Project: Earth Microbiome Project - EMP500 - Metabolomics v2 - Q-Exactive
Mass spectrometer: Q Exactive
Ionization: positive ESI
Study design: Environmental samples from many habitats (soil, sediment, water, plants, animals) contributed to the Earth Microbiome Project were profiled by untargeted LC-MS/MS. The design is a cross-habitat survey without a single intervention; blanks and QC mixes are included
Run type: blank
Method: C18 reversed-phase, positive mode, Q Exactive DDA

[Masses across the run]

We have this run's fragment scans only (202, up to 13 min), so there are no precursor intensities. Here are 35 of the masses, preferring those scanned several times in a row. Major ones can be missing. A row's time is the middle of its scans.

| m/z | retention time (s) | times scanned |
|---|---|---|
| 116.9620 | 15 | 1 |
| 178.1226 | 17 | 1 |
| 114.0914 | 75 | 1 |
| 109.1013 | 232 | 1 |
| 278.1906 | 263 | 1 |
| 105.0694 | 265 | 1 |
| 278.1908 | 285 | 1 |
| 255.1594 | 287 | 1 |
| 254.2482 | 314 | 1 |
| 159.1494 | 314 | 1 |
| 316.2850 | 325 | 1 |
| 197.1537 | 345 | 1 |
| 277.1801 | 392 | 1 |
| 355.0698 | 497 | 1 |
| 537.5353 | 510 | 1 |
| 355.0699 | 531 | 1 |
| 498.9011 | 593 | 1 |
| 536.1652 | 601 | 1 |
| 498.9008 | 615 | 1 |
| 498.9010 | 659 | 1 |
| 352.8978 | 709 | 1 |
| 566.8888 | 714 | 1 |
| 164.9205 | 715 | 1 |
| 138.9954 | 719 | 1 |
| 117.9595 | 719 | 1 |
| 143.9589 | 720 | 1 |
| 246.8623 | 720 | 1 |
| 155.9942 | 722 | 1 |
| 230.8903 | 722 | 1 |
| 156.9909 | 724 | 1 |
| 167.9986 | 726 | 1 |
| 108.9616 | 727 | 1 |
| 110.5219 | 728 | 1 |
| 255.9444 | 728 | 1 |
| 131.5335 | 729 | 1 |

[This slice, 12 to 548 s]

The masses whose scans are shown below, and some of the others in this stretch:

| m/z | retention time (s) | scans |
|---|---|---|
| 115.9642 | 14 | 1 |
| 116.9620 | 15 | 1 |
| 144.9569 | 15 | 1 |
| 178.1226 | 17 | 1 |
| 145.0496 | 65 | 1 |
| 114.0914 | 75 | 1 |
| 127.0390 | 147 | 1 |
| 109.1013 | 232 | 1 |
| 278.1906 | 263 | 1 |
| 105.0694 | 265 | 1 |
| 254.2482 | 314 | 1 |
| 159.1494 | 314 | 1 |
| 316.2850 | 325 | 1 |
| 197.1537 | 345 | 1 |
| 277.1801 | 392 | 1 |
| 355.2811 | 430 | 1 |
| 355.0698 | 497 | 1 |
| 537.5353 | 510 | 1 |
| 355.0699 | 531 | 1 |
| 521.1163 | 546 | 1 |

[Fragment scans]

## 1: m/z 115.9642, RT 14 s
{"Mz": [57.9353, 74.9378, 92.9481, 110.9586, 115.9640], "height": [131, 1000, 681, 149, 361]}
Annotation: Reads as inorganic or metal-containing ion. Confidence 0.80.

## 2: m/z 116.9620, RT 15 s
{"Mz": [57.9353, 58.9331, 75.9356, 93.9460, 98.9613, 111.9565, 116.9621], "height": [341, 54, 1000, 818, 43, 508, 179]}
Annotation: Reads as inorganic or metal-containing ion. Confidence 0.80.

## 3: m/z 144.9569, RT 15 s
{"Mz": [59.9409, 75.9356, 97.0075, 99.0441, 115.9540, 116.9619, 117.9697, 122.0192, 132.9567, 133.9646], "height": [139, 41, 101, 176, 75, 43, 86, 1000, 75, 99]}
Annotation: Reads as inorganic or metal-containing ion. This scan alone may not settle the call. Confidence 0.78.

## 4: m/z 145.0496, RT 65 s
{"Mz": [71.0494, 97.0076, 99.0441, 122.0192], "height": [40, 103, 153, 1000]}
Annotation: Composition C6H9O4+; not identified further. Some main peaks are unassigned, so the spectrum may be mixed.

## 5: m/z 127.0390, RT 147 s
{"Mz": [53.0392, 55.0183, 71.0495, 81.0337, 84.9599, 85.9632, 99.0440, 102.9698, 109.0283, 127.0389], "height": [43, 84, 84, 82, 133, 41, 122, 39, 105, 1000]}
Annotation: Composition C6H7O3+; not identified further. This scan alone may not settle the call. Confidence 0.98.
Fragment ions: 53.0392 C4H5+ (loss of C2H2O3); 55.0183 C3H3O+ (loss of C3H4O2); 71.0495 C4H7O+ (loss of C2O2); 81.0337 C5H5O+ (loss of CH2O2); 99.0440 C5H7O2+ (loss of CO); 109.0283 C6H5O2+ (loss of H2O); 127.0389 C6H7O3+ (precursor)

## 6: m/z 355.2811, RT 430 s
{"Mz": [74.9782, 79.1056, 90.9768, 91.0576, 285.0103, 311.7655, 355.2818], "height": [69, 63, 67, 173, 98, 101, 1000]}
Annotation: Composition C19H40NaO4+; not identified further. Another ion of the same compound would help confirm this.

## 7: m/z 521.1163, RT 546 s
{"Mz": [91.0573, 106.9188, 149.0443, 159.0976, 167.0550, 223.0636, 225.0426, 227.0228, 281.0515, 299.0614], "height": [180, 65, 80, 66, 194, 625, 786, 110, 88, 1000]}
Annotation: Reads as siloxane background ion. Confidence 0.95.

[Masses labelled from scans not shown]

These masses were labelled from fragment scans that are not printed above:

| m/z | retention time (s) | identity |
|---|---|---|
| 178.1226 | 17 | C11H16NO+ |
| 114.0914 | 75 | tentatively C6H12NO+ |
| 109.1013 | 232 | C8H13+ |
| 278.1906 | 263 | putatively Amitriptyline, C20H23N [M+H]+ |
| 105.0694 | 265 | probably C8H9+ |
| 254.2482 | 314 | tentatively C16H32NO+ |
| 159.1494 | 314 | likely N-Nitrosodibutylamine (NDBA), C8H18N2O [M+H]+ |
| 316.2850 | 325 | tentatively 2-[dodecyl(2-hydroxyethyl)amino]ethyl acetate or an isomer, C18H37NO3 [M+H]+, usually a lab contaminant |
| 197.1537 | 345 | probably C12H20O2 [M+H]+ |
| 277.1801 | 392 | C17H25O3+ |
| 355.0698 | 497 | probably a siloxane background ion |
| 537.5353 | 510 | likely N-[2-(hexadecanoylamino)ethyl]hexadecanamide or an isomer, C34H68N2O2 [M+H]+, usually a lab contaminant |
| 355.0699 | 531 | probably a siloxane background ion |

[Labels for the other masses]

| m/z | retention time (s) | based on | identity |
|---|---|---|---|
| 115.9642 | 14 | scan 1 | probably an inorganic or metal-containing ion |
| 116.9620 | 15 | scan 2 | probably an inorganic or metal-containing ion |
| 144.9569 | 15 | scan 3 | probably an inorganic or metal-containing ion |
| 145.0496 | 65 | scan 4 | probably C6H9O4+ (the spectrum may be mixed) |
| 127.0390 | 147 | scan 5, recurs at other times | probably C6H7O3+ (perhaps background, or a peak's tail) |
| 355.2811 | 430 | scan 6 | probably C19H40NaO4+ |
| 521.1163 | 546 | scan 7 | probably a siloxane background ion |